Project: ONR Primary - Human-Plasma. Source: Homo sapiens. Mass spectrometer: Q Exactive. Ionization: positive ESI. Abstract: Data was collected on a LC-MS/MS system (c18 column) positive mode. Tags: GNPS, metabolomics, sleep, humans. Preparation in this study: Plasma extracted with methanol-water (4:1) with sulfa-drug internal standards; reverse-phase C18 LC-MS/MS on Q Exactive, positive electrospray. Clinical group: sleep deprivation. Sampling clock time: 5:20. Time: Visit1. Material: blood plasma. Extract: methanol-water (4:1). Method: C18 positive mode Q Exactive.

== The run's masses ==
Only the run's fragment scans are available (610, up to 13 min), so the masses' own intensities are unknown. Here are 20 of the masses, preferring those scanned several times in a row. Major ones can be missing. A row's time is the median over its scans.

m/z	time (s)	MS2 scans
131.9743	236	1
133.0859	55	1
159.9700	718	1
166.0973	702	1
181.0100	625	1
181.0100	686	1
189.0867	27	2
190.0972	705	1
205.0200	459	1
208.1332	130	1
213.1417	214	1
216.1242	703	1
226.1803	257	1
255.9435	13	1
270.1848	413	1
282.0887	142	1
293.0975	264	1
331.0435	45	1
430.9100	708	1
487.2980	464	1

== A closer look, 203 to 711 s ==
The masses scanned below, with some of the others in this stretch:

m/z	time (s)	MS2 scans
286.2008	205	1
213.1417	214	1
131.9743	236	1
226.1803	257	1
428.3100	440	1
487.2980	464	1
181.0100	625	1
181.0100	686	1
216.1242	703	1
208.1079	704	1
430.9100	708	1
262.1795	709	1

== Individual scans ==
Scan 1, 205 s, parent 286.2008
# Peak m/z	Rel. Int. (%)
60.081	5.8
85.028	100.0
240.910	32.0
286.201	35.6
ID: Tentative composition C15H28NO4+.
Annotated peaks:
60.081 = C3H10N+
85.028 = C4H5O2+
286.201 = C15H28NO4+ (precursor)

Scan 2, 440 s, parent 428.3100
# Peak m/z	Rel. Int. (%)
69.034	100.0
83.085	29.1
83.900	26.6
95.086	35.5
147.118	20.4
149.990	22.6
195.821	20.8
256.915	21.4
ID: Small ions: 95.086 C7H11+, 83.085 C6H11+, 69.034 C4H5O+.

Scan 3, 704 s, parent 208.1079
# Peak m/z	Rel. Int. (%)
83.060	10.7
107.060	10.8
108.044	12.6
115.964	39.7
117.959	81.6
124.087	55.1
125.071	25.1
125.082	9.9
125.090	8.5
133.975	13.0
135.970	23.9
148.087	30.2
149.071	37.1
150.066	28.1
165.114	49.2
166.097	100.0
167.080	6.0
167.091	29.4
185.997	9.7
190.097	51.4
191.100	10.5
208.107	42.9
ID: C10H14N3O2+; most likely C10H13N3O2 as [M+H]+. No structure assigned.
Annotated peaks:
83.060 = C4H7N2+ (C6H7NO2 lost)
107.060 = C6H7N2+ (C4H7NO2 lost)
108.044 = C6H6NO+ (C4H8N2O lost)
124.087 = C6H10N3+ (C4H4O2 lost)
125.071 = C6H9N2O+ (C4H5NO lost)
148.087 = C8H10N3+ (C2H4O2 lost)
149.071 = C8H9N2O+ (C2H5NO lost)
150.066 = C7H8N3O+ (C3H6O lost)
166.097 = C8H12N3O+ (C2H2O lost)
190.097 = C10H12N3O+ (H2O lost)
208.107 = C10H14N3O2+ (precursor)

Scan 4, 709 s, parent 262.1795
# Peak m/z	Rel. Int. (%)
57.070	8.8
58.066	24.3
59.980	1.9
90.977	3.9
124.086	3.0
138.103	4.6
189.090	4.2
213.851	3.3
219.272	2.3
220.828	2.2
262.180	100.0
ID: Composition C16H24NO2+; not identified further. This scan alone may not settle the call.
Annotated peaks:
57.070 = C4H9+
58.066 = C3H8N+
189.090 = C12H13O2+ (C4H11N lost)
262.180 = C16H24NO2+ (precursor)

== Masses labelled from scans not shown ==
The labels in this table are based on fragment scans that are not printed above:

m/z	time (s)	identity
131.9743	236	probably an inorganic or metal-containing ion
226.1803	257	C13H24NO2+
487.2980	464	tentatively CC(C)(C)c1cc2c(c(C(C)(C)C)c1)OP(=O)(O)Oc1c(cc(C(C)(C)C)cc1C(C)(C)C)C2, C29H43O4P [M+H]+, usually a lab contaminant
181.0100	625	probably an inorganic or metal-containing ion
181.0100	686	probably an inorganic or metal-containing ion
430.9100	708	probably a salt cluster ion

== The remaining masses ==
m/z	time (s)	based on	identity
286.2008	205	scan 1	tentatively C15H28NO4+
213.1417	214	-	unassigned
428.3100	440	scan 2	unassigned
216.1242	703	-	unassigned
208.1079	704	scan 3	probably C10H13N3O2 [M+H]+
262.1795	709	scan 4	probably C16H24NO2+